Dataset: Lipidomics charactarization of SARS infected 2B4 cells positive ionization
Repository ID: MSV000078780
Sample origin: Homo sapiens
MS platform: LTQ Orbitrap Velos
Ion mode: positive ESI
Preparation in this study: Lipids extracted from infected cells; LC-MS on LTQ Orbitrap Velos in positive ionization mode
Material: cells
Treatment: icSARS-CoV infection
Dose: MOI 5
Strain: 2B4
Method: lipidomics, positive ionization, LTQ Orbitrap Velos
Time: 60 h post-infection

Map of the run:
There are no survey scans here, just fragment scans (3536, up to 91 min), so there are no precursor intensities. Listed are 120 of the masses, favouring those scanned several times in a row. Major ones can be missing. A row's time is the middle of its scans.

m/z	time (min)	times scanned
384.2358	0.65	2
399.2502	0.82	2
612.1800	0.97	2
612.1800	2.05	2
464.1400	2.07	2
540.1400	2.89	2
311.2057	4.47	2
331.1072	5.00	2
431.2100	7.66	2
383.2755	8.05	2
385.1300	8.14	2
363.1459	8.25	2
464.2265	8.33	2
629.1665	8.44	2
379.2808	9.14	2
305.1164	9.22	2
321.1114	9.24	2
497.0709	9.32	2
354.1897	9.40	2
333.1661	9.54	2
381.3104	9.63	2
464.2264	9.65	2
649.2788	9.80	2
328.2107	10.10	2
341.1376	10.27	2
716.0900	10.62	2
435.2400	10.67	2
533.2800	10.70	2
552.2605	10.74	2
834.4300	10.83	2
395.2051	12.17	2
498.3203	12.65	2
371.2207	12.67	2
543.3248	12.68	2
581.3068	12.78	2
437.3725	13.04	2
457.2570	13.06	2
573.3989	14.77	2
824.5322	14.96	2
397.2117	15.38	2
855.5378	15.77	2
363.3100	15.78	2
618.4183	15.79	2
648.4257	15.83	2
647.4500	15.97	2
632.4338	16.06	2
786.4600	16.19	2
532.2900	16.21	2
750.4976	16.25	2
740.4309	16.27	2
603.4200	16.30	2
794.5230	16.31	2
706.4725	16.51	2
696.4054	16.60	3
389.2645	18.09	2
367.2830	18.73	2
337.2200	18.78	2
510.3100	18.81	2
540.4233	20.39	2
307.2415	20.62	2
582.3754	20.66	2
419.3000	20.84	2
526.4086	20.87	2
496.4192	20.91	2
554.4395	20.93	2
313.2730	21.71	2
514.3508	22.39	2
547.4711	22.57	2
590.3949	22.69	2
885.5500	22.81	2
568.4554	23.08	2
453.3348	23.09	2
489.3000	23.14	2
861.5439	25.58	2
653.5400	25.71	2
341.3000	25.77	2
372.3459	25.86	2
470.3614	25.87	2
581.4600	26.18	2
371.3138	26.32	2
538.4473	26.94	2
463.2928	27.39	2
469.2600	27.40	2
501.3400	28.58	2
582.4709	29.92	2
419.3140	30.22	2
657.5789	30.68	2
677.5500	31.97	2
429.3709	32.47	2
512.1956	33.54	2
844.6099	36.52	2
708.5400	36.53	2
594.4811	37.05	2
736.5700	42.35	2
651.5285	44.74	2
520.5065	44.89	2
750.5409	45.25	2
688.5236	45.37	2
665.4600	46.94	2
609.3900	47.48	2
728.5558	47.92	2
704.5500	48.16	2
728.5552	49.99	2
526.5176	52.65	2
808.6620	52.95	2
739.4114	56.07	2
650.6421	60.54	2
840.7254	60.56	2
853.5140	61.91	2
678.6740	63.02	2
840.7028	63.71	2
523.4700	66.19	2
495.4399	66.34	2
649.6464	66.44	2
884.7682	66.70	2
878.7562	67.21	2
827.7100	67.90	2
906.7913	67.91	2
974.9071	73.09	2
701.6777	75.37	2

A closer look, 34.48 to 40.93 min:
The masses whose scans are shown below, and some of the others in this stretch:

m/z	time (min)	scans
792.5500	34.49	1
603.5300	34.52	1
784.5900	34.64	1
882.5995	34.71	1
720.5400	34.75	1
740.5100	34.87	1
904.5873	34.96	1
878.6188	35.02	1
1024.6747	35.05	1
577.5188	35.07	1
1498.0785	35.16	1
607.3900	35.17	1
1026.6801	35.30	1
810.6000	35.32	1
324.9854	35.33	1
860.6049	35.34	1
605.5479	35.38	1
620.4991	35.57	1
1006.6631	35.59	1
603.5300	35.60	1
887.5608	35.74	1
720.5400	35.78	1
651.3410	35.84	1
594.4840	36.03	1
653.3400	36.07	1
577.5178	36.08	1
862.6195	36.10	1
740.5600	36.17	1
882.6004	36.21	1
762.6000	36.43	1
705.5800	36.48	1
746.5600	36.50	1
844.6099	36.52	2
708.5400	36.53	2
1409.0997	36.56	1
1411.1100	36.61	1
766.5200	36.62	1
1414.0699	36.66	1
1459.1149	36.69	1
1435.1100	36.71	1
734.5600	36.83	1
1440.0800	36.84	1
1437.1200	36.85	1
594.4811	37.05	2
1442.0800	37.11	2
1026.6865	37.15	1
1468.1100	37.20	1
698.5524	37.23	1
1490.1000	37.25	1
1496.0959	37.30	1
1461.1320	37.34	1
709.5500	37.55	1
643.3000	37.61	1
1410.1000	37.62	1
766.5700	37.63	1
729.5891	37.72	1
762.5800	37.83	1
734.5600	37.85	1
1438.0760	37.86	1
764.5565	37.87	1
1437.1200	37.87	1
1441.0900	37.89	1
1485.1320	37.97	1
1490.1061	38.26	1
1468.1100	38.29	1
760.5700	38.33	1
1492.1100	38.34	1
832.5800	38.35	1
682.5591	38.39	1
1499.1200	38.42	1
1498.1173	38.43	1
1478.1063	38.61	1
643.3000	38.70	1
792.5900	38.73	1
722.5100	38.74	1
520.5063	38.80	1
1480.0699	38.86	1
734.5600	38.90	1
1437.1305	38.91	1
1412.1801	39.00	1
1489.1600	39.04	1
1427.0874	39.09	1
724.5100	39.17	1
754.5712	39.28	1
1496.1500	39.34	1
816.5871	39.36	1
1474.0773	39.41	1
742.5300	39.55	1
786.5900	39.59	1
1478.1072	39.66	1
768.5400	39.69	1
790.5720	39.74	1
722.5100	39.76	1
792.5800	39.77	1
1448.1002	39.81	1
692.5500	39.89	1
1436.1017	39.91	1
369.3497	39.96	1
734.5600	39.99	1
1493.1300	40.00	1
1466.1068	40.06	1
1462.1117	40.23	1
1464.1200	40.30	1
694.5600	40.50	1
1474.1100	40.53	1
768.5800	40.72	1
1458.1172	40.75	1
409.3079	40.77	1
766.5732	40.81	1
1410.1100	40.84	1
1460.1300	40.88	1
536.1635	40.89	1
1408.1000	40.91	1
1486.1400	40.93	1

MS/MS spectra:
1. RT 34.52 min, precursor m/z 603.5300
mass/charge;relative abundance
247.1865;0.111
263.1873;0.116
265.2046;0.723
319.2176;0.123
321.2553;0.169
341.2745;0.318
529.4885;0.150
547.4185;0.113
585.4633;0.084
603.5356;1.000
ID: Tentative composition C39H71O4+. A better scan would help confirm this. Much of the strong signal is not assigned to this ion.

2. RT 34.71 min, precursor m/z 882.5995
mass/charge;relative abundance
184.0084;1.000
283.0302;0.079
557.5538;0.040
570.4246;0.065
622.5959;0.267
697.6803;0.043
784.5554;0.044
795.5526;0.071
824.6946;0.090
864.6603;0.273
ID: Tentative composition C52H85NO8P+. A better scan would help confirm this.

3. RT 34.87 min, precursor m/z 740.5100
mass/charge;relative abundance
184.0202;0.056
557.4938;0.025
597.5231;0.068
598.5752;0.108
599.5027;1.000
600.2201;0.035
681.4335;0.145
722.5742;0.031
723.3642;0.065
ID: Tentative composition C41H73NO8P+. Estimated probability 0.88. Class: Glycerophospholipids. What was isolated is the M+2 isotope of that ion.

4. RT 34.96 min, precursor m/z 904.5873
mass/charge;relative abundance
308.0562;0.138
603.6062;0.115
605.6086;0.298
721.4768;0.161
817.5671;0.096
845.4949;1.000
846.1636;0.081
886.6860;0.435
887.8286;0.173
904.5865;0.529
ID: Tentative composition C47H87NO13P+. Much of the strong signal is not assigned to this ion.

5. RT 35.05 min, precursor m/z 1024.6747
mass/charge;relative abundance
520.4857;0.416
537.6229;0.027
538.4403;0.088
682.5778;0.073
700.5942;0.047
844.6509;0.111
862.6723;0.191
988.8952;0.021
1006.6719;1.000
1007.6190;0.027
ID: Tentative composition C52H98NO18+. A better scan would help confirm this.

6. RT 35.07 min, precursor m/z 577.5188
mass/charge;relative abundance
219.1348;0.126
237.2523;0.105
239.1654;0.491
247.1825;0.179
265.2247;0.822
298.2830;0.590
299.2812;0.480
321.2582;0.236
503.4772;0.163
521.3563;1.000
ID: Tentative composition C37H69O4+. A better scan would help confirm this.

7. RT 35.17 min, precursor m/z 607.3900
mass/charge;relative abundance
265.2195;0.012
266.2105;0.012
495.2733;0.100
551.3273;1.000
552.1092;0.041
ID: Likely formula C38H55O4P ([M+H]+, ion C38H56O4P+). A better scan would help confirm this. Estimated probability 0.78.
Chance of each structure for C38H55O4P [M+H]+:
11% CC(C)(C)c1ccc(OP(=O)(Oc2ccc(C(C)(C)C)cc2C(C)(C)C)Oc2ccc(C(C)(C)C)cc2C(C)(C)C)cc1 (in silico)
3% (2-tert-butylphenyl) bis(2,4-ditert-butylphenyl) phosphate, CC(C)(C)c1ccc(OP(=O)(Oc2ccccc2C(C)(C)C)Oc2ccc(C(C)(C)C)cc2C(C)(C)C)c(C(C)(C)C)c1
86% not listed
Assigned peaks:
m/z 551.3273 C34H48O4P+

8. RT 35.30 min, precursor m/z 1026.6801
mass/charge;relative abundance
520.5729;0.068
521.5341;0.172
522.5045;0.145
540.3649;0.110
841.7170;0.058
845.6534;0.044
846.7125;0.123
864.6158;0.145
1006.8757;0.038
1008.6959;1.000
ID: Tentative composition C52H98NO18+. What was isolated is the M+2 isotope of that ion.

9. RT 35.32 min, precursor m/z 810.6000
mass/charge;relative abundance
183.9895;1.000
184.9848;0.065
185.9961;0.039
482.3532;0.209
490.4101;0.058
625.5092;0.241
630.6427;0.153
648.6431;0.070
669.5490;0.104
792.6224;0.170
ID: Tentative composition C46H85NO8P+. A better scan would help confirm this. Much of the strong signal is not assigned to this ion.

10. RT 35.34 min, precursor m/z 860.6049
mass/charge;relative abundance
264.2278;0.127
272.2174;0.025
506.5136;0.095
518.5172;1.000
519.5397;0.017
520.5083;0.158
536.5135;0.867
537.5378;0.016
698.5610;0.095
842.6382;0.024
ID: Tentative composition C46H86NO13+.

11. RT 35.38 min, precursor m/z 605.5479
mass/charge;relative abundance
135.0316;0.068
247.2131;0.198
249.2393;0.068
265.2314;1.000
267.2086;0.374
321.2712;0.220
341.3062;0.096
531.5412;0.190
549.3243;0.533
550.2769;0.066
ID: Ion formula C39H73O4+; adduct and structure open. A better scan would help confirm this.

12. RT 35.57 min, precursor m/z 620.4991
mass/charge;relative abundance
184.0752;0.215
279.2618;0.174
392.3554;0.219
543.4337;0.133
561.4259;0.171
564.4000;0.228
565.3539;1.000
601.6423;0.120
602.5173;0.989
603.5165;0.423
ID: Tentative composition C34H71NO6P+.

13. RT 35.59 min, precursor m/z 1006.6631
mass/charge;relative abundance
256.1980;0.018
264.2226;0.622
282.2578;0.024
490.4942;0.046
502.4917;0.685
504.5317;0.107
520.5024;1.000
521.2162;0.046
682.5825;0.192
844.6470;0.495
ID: Ion formula C52H96NO17+; adduct and structure open. A better scan would help confirm this. Much of the strong signal is not assigned to this ion.

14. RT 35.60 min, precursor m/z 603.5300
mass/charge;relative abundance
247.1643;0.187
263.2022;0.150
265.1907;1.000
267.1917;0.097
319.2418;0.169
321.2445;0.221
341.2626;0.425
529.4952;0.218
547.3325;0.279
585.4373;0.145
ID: Tentative composition C39H71O4+. A better scan would help confirm this.

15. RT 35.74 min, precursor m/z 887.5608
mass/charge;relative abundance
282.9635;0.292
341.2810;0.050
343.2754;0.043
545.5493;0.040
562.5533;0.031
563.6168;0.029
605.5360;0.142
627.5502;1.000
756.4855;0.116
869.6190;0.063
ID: Tentatively the lipid PI 38:4 (C47H83O13P, [M+H]+). A better scan would help confirm this. Estimated probability 0.69.
Assigned peaks:
m/z 605.5360 C35H73O7+
m/z 627.5502 C45H71O+

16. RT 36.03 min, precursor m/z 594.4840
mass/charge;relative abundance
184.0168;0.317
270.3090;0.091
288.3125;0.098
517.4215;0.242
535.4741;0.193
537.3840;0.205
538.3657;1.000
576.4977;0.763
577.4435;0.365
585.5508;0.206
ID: Ion formula C32H69NO6P+; adduct and structure open. A better scan would help confirm this.

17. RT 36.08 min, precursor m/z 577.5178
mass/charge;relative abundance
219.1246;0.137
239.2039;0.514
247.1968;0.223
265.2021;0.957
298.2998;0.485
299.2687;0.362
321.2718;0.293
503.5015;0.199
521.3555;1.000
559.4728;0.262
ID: Tentative composition C37H69O4+. A better scan would help confirm this. Much of the strong signal is not assigned to this ion.

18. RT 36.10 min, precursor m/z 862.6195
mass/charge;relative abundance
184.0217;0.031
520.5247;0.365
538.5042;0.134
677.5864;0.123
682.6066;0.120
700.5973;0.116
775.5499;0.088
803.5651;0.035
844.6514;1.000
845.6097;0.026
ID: Tentative composition C46H88NO13+. A better scan would help confirm this. Much of the strong signal is not assigned to this ion.

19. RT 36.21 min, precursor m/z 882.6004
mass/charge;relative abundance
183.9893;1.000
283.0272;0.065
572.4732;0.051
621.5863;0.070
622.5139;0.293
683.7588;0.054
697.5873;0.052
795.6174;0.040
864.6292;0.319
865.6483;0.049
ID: Tentative composition C52H85NO8P+. A better scan would help confirm this.

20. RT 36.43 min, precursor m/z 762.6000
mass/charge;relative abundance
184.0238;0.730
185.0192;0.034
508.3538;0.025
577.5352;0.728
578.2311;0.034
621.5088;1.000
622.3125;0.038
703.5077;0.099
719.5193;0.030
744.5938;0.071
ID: Tentatively the lipid PC 34:0 (C42H84NO8P, [M+H]+). A better scan would help confirm this. Estimated probability 0.65.
Assigned peaks:
m/z 184.0238 C7H6NO5+
m/z 577.5352 C41H69O+

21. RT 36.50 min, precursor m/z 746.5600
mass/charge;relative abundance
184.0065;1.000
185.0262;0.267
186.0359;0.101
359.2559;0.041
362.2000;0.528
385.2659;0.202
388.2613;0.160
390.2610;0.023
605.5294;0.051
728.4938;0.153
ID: Formula candidates: C41H82NO6P2+ 0.14. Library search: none.

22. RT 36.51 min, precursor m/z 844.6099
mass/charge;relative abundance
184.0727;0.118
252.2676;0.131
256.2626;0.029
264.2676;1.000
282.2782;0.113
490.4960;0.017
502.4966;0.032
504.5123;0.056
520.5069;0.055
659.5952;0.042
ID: Likely formula C46H87NO13 ([M+H-H2O]+, ion C46H86NO12+). Estimated probability 0.98. Class: Sphingolipids.
Assigned peaks:
m/z 252.2676 C17H34N+
m/z 264.2676 C18H34N+
m/z 282.2782 C18H36NO+
m/z 504.5123 C34H66NO+
m/z 520.5069 C34H66NO2+
m/z 659.5952 C43H79O4+

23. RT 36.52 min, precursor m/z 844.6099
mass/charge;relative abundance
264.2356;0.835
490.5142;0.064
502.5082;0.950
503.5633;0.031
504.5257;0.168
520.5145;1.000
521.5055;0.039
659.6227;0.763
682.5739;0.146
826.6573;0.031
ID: Ion formula C46H86NO12+; adduct and structure open. Estimated probability 0.96. Class: Sphingolipids. A better scan would help confirm this.
Assigned peaks:
m/z 659.6227 C43H81NO3+•
m/z 682.5739 C44H76NO4+

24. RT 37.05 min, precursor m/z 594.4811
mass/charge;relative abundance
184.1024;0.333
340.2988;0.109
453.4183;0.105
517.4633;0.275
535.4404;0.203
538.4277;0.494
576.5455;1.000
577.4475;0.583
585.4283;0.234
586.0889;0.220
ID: Ion formula C32H69NO6P+; adduct and structure open. A better scan would help confirm this.

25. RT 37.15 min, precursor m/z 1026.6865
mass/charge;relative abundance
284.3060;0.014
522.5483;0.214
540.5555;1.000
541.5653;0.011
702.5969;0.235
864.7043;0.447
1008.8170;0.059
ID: Tentative composition C52H100NO18+. A better scan would help confirm this. Much of the strong signal is not assigned to this ion.

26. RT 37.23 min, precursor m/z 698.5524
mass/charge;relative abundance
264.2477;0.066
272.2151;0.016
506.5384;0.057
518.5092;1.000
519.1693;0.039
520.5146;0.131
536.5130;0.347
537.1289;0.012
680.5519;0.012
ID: Tentative composition C40H76NO8+. A better scan would help confirm this.

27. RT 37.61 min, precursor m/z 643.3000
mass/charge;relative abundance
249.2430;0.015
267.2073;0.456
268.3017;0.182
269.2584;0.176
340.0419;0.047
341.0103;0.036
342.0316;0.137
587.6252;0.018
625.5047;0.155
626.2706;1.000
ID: Formula candidates: C34H43F3N4O3P+ 0.42. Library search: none.

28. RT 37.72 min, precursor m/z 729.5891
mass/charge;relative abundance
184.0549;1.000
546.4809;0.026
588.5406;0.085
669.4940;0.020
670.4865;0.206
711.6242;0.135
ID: Tentative composition C41H82N2O6P+. A better scan would help confirm this. Much of the strong signal is not assigned to this ion.

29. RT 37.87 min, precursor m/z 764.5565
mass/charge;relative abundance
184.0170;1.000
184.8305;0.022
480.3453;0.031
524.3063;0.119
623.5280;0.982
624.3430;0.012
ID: Tentative composition C44H79NO7P+.

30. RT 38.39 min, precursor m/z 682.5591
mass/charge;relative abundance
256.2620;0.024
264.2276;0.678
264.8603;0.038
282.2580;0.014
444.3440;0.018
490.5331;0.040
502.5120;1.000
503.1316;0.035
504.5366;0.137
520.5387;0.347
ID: Likely inorganic or metal-containing ion. Estimated probability 0.80.

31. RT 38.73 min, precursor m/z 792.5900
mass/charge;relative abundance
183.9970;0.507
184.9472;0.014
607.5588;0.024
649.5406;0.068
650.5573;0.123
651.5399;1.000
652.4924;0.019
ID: Tentative composition C46H83NO7P+. A better scan would help confirm this.

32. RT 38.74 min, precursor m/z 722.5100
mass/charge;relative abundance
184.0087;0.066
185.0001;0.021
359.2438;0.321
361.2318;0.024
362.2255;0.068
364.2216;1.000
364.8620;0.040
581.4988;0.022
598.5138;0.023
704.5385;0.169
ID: Tentative composition C41H73NO7P+. A better scan would help confirm this.

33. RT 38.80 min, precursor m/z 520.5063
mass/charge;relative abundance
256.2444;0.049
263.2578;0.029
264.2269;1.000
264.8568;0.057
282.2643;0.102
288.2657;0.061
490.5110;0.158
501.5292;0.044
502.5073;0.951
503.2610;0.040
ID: Ion formula C34H66NO2+; adduct and structure open. A better scan would help confirm this. Much of the strong signal is not assigned to this ion.

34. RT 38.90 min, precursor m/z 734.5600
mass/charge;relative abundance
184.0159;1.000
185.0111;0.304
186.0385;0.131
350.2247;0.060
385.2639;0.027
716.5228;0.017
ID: Formula candidates: C40H82NO6P2+ 0.15. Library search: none.

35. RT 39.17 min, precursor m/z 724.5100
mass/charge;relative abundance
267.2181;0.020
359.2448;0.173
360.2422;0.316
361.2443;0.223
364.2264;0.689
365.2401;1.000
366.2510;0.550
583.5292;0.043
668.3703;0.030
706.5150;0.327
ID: Formula candidates: C37H75NO10P+ 0.28. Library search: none.

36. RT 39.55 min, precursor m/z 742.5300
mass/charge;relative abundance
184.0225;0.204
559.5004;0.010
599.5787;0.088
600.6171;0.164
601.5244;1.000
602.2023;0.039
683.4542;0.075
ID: Tentative composition C39H78NNaO8P+. A better scan would help confirm this.

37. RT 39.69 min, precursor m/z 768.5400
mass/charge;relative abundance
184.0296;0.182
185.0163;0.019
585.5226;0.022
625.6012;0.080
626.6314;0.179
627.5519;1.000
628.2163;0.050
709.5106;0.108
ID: Tentative composition C43H77NO8P+. What was isolated is the M+2 isotope of that ion.

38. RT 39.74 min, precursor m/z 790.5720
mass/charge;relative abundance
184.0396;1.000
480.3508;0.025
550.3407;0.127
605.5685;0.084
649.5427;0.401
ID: Tentative composition C46H81NO7P+. A better scan would help confirm this. Estimated probability 0.73.
Assigned peaks:
m/z 184.0396 C11H6NO2+
m/z 550.3407 C31H51O6P+•

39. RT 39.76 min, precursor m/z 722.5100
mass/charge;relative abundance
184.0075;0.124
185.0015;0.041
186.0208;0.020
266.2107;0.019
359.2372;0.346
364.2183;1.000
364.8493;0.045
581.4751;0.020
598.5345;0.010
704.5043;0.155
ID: Ion formula C41H73NO7P+; adduct and structure open. Estimated probability 0.95. Class: Glycerophospholipids. A better scan would help confirm this.
Assigned peaks:
m/z 359.2372 C26H31O+

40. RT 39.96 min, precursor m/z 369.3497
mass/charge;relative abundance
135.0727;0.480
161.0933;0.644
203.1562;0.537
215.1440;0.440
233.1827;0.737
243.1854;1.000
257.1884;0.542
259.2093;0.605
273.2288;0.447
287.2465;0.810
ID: Ion formula C27H45+; adduct and structure open. A better scan would help confirm this. Much of the strong signal is not assigned to this ion.

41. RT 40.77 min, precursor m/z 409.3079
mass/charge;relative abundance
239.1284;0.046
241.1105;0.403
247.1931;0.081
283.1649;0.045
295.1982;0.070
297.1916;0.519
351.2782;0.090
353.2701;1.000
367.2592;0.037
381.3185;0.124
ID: Tentative composition C28H41O2+. A better scan would help confirm this. Much of the strong signal is not assigned to this ion.

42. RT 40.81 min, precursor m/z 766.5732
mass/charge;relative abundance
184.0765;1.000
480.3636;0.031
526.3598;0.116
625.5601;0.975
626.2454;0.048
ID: Tentative composition C44H81NO7P+.

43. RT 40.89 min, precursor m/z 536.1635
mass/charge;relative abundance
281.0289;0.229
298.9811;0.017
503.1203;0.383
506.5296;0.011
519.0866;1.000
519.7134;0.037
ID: Likely siloxane background ion. A better scan would help confirm this. Estimated probability 0.93.

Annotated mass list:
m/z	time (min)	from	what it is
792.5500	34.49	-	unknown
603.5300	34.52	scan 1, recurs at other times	tentatively C39H71O4+ (the spectrum may be mixed) (perhaps background, or a peak's tail)
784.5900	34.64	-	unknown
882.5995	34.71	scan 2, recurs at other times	tentatively C52H85NO8P+ (perhaps background, or a peak's tail)
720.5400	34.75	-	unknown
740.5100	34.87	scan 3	perhaps an isotope peak of C41H73NO8P+
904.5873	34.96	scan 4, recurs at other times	tentatively C47H87NO13P+ (the spectrum may be mixed) (perhaps background, or a peak's tail)
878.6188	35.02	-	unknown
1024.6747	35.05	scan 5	tentatively C52H98NO18+
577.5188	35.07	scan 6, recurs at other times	tentatively C37H69O4+ (perhaps background, or a peak's tail)
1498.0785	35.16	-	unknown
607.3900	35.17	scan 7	probably C38H55O4P [M+H]+
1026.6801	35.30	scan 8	perhaps an isotope peak of C52H98NO18+
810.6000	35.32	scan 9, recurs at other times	tentatively C46H85NO8P+ (the spectrum may be mixed) (perhaps background, or a peak's tail)
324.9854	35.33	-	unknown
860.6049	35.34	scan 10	tentatively C46H86NO13+
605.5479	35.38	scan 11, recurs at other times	probably C39H73O4+ (perhaps background, or a peak's tail)
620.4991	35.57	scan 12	tentatively C34H71NO6P+
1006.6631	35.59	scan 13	probably C52H96NO17+ (the spectrum may be mixed)
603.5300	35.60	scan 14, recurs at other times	tentatively C39H71O4+ (perhaps background, or a peak's tail)
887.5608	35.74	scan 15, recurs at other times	tentatively PI 38:4, C47H83O13P [M+H]+ (perhaps background, or a peak's tail)
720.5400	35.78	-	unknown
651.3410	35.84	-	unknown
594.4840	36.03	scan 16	probably C32H69NO6P+
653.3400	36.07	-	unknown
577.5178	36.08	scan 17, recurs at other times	tentatively C37H69O4+ (the spectrum may be mixed) (perhaps background, or a peak's tail)
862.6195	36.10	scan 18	tentatively C46H88NO13+ (the spectrum may be mixed)
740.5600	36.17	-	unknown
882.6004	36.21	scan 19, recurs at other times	tentatively C52H85NO8P+ (perhaps background, or a peak's tail)
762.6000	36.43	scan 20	tentatively PC 34:0, C42H84NO8P [M+H]+
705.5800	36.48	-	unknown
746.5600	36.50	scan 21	unknown
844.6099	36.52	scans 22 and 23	probably C46H87NO13 [M+H-H2O]+
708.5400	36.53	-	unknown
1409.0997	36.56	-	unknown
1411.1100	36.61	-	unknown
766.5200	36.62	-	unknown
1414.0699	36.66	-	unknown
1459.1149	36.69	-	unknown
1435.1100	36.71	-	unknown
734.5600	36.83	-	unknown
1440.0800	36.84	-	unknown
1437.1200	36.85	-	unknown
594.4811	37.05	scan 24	probably C32H69NO6P+
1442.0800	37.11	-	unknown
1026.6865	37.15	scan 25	tentatively C52H100NO18+ (the spectrum may be mixed)
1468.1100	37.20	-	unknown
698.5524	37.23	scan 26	tentatively C40H76NO8+
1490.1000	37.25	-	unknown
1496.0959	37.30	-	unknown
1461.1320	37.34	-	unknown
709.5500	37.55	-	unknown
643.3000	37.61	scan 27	unknown
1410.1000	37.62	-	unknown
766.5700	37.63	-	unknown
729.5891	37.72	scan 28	tentatively C41H82N2O6P+ (the spectrum may be mixed)
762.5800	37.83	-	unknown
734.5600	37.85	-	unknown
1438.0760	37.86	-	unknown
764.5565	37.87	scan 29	tentatively C44H79NO7P+
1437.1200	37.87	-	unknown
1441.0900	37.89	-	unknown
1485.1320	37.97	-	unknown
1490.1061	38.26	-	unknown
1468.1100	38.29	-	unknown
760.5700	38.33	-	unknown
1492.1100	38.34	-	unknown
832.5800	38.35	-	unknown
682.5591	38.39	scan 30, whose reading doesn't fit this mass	unknown
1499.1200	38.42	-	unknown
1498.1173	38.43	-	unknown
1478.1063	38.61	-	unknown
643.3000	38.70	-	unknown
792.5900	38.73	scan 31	tentatively C46H83NO7P+
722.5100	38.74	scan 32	tentatively C41H73NO7P+
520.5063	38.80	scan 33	probably C34H66NO2+ (the spectrum may be mixed)
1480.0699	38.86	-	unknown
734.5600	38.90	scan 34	unknown
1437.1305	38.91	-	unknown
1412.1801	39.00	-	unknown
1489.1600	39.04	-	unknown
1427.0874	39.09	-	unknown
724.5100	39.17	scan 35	unknown
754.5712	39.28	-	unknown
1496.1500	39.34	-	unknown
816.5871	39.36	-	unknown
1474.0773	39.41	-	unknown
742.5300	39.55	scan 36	tentatively C39H78NNaO8P+
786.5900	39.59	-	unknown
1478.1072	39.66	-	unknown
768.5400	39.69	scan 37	perhaps an isotope peak of C43H77NO8P+
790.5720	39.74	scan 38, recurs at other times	tentatively C46H81NO7P+ (perhaps background, or a peak's tail)
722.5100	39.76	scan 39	probably C41H73NO7P+
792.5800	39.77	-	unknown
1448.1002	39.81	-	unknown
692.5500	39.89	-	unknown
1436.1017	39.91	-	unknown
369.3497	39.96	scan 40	probably C27H45+ (the spectrum may be mixed)
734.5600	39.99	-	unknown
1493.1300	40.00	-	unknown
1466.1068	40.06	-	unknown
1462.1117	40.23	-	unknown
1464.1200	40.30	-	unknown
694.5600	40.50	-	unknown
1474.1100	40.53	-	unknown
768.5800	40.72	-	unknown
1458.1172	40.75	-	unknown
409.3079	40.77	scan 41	tentatively C28H41O2+ (the spectrum may be mixed)
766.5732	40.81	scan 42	tentatively C44H81NO7P+
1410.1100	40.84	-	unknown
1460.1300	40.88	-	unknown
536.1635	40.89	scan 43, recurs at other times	probably a siloxane background ion (perhaps background, or a peak's tail)
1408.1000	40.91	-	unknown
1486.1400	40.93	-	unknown